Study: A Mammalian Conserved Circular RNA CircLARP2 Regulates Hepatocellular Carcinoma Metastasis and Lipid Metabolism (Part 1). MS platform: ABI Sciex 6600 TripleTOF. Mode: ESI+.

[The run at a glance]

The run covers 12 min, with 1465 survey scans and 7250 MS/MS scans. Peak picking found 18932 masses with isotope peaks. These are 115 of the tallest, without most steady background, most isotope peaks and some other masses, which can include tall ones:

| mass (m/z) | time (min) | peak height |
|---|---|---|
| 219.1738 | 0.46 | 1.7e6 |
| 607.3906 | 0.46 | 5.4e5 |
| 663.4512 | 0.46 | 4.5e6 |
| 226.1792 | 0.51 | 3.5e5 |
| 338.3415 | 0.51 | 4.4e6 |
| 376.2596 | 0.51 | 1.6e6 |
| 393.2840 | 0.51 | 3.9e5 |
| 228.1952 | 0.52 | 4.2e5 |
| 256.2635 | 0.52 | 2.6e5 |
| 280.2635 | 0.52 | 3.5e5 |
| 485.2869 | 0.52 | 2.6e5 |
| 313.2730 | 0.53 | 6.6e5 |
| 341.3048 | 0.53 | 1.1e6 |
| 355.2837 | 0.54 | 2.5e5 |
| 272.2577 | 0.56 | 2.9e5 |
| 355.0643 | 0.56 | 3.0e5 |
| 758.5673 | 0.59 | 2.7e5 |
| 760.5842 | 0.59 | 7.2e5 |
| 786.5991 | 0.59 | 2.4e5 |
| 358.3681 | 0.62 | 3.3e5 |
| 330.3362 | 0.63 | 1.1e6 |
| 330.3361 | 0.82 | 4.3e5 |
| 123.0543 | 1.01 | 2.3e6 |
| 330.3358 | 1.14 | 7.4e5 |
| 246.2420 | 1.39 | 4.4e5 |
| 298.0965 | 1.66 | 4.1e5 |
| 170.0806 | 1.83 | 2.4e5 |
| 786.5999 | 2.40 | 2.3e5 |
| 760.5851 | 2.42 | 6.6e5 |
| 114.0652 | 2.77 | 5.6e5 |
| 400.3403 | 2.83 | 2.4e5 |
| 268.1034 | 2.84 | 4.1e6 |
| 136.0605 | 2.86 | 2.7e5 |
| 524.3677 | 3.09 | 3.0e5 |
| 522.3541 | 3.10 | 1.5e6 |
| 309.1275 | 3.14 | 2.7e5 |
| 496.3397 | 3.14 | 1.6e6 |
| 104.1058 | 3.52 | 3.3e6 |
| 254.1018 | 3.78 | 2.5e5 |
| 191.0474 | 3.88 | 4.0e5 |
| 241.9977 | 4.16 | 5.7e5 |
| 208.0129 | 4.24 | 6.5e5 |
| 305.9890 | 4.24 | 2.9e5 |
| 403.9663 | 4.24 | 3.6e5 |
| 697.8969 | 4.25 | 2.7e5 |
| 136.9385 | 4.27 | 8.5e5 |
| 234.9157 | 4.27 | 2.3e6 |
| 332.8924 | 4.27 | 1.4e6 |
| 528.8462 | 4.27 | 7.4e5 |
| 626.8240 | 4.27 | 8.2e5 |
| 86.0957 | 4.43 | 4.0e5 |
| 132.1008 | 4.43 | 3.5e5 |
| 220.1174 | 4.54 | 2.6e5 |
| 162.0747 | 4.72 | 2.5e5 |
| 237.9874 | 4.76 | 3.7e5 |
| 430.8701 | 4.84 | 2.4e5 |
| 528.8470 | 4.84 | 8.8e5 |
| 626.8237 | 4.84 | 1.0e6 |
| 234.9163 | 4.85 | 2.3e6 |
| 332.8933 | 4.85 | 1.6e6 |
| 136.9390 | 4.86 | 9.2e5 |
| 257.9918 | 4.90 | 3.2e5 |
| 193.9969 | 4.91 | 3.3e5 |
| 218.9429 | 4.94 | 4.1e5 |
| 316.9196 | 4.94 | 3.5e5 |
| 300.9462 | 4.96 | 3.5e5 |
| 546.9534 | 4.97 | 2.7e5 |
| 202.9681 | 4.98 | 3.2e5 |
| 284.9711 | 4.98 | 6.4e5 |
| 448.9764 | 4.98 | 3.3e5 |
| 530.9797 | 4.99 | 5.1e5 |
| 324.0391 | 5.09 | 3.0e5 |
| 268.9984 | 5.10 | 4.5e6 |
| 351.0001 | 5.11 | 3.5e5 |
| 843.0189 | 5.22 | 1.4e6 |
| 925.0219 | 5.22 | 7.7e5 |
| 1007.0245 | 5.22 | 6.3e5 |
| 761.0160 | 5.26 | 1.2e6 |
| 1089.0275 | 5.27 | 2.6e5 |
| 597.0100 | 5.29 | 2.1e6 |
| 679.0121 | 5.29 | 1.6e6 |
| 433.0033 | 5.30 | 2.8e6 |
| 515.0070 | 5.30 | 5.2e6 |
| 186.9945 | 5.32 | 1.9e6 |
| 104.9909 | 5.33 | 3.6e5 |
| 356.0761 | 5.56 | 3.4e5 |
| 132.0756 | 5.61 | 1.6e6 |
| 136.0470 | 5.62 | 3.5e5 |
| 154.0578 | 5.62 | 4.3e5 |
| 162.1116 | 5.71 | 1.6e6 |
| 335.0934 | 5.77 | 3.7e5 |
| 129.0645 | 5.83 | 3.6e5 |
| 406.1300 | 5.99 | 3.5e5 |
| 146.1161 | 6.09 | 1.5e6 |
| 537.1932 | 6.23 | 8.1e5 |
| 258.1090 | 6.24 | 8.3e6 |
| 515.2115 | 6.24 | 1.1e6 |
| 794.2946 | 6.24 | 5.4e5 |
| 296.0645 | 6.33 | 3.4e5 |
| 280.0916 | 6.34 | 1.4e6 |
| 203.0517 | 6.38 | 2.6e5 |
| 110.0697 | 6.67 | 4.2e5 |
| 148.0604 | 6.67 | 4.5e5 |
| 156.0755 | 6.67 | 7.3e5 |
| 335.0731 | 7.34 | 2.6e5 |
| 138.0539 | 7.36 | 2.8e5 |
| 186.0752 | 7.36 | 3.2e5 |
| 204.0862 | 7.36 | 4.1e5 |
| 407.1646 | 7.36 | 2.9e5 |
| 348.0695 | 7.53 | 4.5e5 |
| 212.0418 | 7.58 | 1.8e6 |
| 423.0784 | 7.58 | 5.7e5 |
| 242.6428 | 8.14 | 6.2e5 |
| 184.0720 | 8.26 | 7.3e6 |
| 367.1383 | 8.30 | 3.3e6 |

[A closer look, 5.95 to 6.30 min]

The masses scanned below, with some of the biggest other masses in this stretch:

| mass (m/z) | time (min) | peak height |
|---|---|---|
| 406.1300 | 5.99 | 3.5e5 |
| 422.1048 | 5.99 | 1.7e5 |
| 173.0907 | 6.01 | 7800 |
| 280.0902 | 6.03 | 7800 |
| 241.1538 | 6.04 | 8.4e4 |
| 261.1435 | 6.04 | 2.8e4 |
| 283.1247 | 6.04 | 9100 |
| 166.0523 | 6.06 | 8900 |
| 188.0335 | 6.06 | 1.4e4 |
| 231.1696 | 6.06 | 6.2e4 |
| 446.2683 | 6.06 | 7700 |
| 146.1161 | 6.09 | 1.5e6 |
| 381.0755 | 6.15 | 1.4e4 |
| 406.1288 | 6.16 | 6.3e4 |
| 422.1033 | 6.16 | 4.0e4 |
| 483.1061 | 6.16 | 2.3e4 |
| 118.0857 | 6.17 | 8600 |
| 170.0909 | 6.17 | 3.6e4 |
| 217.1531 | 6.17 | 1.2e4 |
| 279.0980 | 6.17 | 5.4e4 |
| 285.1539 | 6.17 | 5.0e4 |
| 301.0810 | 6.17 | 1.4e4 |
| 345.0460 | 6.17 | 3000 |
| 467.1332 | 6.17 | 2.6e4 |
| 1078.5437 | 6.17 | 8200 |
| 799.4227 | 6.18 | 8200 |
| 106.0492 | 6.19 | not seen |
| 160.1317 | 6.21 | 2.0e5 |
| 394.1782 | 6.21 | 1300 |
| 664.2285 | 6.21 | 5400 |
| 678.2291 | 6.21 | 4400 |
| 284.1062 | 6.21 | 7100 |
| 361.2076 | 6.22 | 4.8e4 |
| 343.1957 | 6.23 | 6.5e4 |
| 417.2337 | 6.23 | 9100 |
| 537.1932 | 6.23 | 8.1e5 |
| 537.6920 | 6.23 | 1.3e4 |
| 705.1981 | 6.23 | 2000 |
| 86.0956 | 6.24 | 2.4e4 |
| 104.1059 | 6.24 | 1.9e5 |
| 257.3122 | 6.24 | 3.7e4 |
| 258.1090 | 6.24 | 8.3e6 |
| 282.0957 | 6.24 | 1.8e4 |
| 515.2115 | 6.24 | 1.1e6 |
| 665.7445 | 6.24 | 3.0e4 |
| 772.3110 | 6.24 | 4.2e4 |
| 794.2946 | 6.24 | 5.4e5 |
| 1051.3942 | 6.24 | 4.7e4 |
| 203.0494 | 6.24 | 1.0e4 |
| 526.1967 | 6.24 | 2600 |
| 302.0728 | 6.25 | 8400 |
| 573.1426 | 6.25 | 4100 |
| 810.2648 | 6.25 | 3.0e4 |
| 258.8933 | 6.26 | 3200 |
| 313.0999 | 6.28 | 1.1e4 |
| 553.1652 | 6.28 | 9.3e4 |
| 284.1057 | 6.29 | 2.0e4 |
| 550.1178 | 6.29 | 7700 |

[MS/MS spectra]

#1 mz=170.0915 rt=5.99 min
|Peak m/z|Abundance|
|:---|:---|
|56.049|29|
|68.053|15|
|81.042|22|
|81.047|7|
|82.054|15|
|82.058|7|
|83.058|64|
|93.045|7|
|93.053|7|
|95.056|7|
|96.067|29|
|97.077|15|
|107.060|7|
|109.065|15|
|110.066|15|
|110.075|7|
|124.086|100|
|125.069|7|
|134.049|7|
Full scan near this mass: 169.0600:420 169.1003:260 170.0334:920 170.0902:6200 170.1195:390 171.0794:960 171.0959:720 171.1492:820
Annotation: Likely formula C7H11N3O2 ([M+H]+, ion C7H12N3O2+). This scan alone may not settle the call.
Chance of each structure for C7H11N3O2 [M+H]+:
  1-Methyl-L-histidine, Cn1cnc(CC(N)C(=O)O)c1 0.30
  3-methylhistidine, Cn1cncc1CC(N)C(=O)O 0.12
  Ipronidazole, CC(C)c1ncc([N+](=O)[O-])n1C 0.09
  none of these 0.49
Peaks:
  124.086 C6H10N3+ loss of CH2O2
  107.060 C6H7N2+ loss of CH5NO2
  97.077 C5H9N2+ loss of C2H3NO2
  93.045 C5H5N2+ loss of C2H7NO2
  56.049 C3H6N+ loss of C4H6N2O2

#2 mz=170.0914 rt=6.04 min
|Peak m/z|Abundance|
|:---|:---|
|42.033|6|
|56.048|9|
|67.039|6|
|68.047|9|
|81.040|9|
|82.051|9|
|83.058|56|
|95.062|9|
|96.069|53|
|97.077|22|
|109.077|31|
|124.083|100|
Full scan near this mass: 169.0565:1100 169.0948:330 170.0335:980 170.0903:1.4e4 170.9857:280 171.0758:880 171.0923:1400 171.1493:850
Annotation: Ion formula C7H12N3O2+; adduct and structure open. This scan alone may not settle the call.

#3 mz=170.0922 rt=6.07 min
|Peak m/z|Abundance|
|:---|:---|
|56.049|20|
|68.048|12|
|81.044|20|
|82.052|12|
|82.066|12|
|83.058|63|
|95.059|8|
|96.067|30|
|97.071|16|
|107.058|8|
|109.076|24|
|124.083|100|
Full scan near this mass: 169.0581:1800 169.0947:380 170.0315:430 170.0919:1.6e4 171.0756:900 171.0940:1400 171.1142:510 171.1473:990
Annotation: Ion formula C7H12N3O2+; adduct and structure open. This scan alone may not settle the call. Much of the strong signal is not assigned to this ion.

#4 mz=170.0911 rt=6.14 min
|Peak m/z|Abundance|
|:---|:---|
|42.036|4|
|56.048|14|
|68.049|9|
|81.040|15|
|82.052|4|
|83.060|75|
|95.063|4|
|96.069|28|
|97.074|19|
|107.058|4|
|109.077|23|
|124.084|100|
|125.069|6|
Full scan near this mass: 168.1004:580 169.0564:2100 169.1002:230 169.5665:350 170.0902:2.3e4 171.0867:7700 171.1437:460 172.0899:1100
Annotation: Ion formula probably C7H12N3O2+. This scan alone may not settle the call.

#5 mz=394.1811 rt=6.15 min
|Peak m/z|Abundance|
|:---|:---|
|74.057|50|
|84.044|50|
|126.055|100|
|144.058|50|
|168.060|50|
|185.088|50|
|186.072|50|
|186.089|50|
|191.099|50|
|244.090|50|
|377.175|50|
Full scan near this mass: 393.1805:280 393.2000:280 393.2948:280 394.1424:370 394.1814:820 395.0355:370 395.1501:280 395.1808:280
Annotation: Ion formula probably C15H28N3O9+.
Chance of each structure for C15H27N3O9 [M+H]+:
  COC(=O)CNC(=O)C(N)C(C)OC1OC(CO)C(O)C(O)C1NC(C)=O (in silico) 0.06
  CCOCC(=O)NCNC(=O)COC1OC(CO)C(O)C(O)C1NC(C)=O 0.05
  CC(=O)NC1C(OC(C)C(NC(=O)C(C)N)C(=O)O)OC(CO)C(O)C1O (in silico) 0.05
  COC(=O)C(NC(=O)CN)C(C)OC1OC(CO)C(O)C(O)C1NC(C)=O (in silico) 0.03
  CC(=O)NC1C(OC(C)C(N)C(=O)NC(C)C(=O)O)OC(CO)C(O)C1O (in silico) 0.03
  none of these 0.78
Peaks:
  186.072 C3H12N3O6+
  168.060 C3H10N3O5+
  126.055 C6H8NO2+
  84.044 C4H6NO+

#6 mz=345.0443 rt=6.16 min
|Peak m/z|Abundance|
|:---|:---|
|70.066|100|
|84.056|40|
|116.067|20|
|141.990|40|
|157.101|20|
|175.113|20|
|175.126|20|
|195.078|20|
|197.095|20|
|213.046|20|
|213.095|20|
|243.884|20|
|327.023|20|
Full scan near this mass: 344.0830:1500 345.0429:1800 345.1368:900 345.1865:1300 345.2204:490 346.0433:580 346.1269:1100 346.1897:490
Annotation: By mass alone: 70.066 C4H8N+. Possible markers: 70.066 (proline immonium). No confident formula. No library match. The spectrum may be mixed.

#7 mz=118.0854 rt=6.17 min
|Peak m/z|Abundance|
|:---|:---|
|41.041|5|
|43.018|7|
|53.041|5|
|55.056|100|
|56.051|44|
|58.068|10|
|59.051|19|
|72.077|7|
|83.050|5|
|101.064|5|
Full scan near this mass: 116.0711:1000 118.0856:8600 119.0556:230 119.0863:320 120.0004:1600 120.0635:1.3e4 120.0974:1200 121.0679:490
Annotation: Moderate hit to 5-aminopentanoate, NCCCCC(=O)O; C5H11NO2 as [M+H]+. The formula is firmer than the structure.
Peaks:
  83.050 C5H7O+ loss of H2O + NH3
  56.051 C3H6N+ loss of C2H6O2
  43.018 C2H3O+ loss of C3H9NO

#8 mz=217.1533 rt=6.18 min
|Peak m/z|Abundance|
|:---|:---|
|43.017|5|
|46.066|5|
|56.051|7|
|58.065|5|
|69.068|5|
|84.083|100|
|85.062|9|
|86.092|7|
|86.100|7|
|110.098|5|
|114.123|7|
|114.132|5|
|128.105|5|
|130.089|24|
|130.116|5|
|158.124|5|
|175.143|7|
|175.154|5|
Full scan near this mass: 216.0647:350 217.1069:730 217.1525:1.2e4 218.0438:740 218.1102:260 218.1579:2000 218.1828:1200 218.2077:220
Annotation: Ion formula probably C10H21N2O3+. The call may need more than this one scan. Much of the strong signal is not assigned to this ion.

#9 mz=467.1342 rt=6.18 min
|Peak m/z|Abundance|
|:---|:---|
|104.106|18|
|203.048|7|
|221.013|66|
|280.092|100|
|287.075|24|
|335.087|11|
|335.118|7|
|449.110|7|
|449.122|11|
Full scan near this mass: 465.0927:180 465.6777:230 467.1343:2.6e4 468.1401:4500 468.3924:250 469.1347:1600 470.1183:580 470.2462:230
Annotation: Mass differences fit H2O to 449.122. By mass alone: 104.106 C5H14NO+. Possible markers: 104.106 (choline). Ranked ion formulas (unconfirmed): C17H27N2O11S+, score 0.13. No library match.

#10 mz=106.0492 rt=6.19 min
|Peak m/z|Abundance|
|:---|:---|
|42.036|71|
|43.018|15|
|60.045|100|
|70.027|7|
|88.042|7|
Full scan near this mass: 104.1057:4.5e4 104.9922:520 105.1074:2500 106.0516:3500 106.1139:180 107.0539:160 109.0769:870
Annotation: Putatively SERINE (C3H7NO3, [M+H]+): NC(CO)C(=O)O. Compound class: Organic acids and derivatives / Carboxylic acids and derivatives.
Peaks:
  60.045 C2H6NO+ loss of CH2O2
  43.018 C2H3O+ loss of CH5NO2

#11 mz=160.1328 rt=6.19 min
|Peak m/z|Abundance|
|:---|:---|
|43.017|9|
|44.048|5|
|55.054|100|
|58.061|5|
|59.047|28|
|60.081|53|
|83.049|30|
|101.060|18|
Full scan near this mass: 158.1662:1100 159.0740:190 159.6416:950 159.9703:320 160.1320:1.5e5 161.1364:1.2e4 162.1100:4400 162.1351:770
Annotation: Level 2: 5-Aminovaleric acid betaine | C8H18NO2 | [M]+ | C[N+](C)(C)CCCCC(=O)O.
Peaks:
  101.060 C5H9O2+ (piece *CCCCC(=O)O)
  83.049 C5H7O+
  60.081 C3H10N+ protonated trimethylamine
  55.054 C4H7+ loss of C4H11NO2
  44.048 C2H6N+ loss of C6H12O2
  43.017 C2H3O+ loss of C6H15NO

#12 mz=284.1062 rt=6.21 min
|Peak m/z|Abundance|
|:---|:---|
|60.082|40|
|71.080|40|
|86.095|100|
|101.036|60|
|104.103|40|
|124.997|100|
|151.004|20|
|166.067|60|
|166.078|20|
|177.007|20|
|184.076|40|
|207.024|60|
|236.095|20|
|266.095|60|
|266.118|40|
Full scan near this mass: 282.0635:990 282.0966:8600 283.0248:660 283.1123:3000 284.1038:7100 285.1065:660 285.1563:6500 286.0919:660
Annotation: Mass differences fit H2O to 266.095. By mass alone: 60.082 C3H10N+. No confident formula. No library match.

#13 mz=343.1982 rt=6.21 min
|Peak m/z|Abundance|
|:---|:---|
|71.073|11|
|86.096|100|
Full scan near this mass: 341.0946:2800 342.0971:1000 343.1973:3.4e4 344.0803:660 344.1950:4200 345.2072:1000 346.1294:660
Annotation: Ion formula probably C15H27N4O5+. The call may need more than this one scan.
Peaks:
  86.096 C5H12N+

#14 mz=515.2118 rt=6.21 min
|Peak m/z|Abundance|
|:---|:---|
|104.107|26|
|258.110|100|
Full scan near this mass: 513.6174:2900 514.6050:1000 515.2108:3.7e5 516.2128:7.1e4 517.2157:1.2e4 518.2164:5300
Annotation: Ion formula C16H41N2O12P2+; adduct and structure open. Likely class: Glycerophospholipids.
Peaks:
  104.107 C5H14NO+

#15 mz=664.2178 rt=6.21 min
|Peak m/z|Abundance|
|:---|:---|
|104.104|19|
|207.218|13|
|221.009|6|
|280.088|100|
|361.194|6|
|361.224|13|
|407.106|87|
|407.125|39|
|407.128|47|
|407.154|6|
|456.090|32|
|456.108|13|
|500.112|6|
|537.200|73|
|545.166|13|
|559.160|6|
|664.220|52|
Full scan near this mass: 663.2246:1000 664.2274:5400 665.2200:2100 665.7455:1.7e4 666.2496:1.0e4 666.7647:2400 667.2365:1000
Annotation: Ranked ion formulas (unconfirmed): C38H34NO10+, score 0.20. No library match.

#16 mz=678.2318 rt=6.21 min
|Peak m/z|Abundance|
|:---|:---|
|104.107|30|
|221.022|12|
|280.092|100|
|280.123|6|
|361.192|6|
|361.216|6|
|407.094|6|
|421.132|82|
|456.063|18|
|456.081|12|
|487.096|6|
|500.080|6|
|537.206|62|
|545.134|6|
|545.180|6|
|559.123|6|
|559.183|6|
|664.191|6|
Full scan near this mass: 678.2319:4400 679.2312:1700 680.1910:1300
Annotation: By mass alone: 104.107 C5H14NO+. Possible markers: 104.107 (choline). Ranked ion formulas (unconfirmed): C25H45NO18P+, score 0.09. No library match.

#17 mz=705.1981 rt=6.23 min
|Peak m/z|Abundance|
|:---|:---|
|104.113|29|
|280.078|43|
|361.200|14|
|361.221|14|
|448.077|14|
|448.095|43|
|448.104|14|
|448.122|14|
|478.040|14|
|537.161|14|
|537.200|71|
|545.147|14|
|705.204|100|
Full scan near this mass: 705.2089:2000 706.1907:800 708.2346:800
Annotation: Ranked ion formulas (unconfirmed): C31H38NaO17+, score 0.17. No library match.

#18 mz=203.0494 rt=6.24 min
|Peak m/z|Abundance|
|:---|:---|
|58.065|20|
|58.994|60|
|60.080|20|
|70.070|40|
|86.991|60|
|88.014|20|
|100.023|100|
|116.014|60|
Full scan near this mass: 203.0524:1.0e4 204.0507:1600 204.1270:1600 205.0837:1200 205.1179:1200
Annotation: Ion formula C7H11N2O3S+; adduct and structure open. This scan alone may not settle the call.

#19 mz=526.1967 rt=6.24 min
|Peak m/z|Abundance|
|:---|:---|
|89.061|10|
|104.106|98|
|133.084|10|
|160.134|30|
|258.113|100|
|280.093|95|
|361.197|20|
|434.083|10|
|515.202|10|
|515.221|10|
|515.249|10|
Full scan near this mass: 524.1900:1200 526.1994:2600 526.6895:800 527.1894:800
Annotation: By mass alone: 160.134 C8H18NO2+, 104.106 C5H14NO+. Possible markers: 104.106 (choline). No confident formula. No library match.

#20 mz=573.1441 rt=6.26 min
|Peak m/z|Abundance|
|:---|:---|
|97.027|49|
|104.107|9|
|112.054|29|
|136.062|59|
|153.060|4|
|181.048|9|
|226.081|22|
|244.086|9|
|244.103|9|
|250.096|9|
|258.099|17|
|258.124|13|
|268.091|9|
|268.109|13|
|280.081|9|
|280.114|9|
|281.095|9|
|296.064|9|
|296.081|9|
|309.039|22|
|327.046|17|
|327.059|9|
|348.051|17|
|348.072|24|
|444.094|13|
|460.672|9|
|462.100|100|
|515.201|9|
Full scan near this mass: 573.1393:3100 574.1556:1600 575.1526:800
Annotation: Ion formula probably C19H26N8O11P+.
Peaks:
  104.107 C5H14NO+

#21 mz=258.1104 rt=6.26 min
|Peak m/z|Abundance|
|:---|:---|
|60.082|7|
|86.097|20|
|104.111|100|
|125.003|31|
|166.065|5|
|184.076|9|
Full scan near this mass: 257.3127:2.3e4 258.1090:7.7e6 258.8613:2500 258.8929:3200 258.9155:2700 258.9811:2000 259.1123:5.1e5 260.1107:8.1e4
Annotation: Neutral formula C8H20NO6P ([M+H]+); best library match Glycero-3-phosphocholine, SMILES C[N+](C)(C)CCOP(=O)([O-])OCC(O)CO.
Peaks:
  86.097 C5H12N+ loss of C3H9O6P
  60.082 C3H10N+ loss of C5H11O6P

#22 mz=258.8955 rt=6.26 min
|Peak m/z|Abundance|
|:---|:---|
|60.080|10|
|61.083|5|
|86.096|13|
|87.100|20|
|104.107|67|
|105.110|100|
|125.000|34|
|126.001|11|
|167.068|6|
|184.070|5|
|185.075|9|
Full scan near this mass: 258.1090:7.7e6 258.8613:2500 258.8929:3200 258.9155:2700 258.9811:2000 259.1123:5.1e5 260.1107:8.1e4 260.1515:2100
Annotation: No confident formula. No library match. The spectrum may be mixed.

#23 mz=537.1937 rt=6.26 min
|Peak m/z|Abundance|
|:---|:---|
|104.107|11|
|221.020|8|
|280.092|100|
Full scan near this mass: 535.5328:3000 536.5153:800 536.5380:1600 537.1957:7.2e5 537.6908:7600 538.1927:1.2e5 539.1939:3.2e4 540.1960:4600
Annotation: Comes out with scan 21, and the two masses fit one molecule, C8H20NO6P, as [M+H]+ there and [2M+Na]+ here. That would make the ion C16H40N2NaO12P2+.
Peaks:
  104.107 C5H14NO+

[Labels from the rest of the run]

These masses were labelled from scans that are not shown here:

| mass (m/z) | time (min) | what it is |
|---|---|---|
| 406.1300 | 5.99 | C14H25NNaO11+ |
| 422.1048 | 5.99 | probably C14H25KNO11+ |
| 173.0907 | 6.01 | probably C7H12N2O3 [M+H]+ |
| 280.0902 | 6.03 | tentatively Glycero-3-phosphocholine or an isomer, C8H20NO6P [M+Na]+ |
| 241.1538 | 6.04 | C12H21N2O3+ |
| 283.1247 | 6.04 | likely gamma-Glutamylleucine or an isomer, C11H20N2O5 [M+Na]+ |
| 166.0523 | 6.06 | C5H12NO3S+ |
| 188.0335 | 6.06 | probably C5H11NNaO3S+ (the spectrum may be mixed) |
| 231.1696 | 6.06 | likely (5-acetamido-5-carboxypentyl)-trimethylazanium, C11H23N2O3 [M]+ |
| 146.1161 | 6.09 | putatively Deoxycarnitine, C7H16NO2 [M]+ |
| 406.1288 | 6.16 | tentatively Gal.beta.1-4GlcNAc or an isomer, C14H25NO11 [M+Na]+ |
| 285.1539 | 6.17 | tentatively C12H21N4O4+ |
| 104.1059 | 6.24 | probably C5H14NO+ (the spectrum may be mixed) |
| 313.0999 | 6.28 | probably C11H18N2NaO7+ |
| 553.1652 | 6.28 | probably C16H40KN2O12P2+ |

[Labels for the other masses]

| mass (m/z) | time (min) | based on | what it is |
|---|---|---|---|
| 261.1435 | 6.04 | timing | probably [M+H]+ of the molecule that gives 283.1247 (likely gamma-Glutamylleucine or an isomer) |
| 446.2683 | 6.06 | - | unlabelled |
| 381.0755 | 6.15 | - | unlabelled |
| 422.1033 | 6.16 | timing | probably [M+K]+ of the molecule that gives 406.1288 (tentatively Gal.beta.1-4GlcNAc or an isomer) |
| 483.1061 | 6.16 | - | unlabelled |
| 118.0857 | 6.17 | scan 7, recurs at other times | tentatively 5-aminopentanoate or an isomer, C5H11NO2 [M+H]+ (perhaps background, or a peak's tail) |
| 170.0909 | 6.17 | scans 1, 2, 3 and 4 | probably C7H11N3O2 [M+H]+ |
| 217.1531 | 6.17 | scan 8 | tentatively C10H21N2O3+ (the spectrum may be mixed) |
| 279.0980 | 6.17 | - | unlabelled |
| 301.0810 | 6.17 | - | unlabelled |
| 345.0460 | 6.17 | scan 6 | unlabelled |
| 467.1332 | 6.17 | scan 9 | unlabelled |
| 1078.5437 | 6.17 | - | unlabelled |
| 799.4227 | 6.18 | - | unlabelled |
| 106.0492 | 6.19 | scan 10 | putatively SERINE, C3H7NO3 [M+H]+ (not in the survey scan, so doubtful) |
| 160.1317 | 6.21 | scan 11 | putatively 5-Aminovaleric acid betaine, C8H18NO2 [M]+ |
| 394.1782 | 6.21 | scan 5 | tentatively C15H28N3O9+ |
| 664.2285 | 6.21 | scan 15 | unlabelled |
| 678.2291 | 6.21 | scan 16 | unlabelled |
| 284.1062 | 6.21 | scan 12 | unlabelled |
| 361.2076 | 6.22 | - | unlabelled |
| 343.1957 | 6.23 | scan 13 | tentatively C15H27N4O5+ |
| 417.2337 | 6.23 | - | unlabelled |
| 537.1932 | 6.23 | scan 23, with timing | probably [2M+Na]+ of the molecule that gives 258.1090 (putatively Glycero-3-phosphocholine) |
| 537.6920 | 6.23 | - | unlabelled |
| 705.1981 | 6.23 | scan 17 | unlabelled |
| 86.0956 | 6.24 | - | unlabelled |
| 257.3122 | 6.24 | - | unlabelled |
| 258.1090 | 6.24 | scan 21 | putatively Glycero-3-phosphocholine, C8H20NO6P [M+H]+ |
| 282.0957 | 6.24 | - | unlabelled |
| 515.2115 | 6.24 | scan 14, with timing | probably [2M+H]+ of the molecule that gives 258.1090 (putatively Glycero-3-phosphocholine) |
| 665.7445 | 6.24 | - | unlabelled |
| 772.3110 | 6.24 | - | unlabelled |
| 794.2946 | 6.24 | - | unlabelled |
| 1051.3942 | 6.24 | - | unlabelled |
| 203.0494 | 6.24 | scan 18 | probably C7H11N2O3S+ |
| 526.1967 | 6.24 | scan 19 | unlabelled |
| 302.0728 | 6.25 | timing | probably [M+2Na-H]+ of the molecule that gives 258.1090 (putatively Glycero-3-phosphocholine) |
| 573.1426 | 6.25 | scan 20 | tentatively C19H26N8O11P+ |
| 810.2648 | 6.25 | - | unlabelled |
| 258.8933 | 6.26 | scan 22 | unlabelled |
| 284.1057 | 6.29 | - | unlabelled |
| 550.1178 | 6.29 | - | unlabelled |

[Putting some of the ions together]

- At 6.04 min, 2 masses probably come from one molecule, likely gamma-Glutamylleucine or an isomer (C11H20N2O5): 283.1247 [M+Na]+ and 261.1435 [M+H]+.
- At 6.16 min, 2 masses probably come from one molecule, tentatively Gal.beta.1-4GlcNAc or an isomer (C14H25NO11): 406.1288 [M+Na]+ and 422.1033 [M+K]+.
- At 6.24 min, 4 masses probably come from one molecule, putatively Glycero-3-phosphocholine (C8H20NO6P): 258.1090 [M+H]+, 302.0728 [M+2Na-H]+, 515.2115 [2M+H]+ and 537.1932 [2M+Na]+.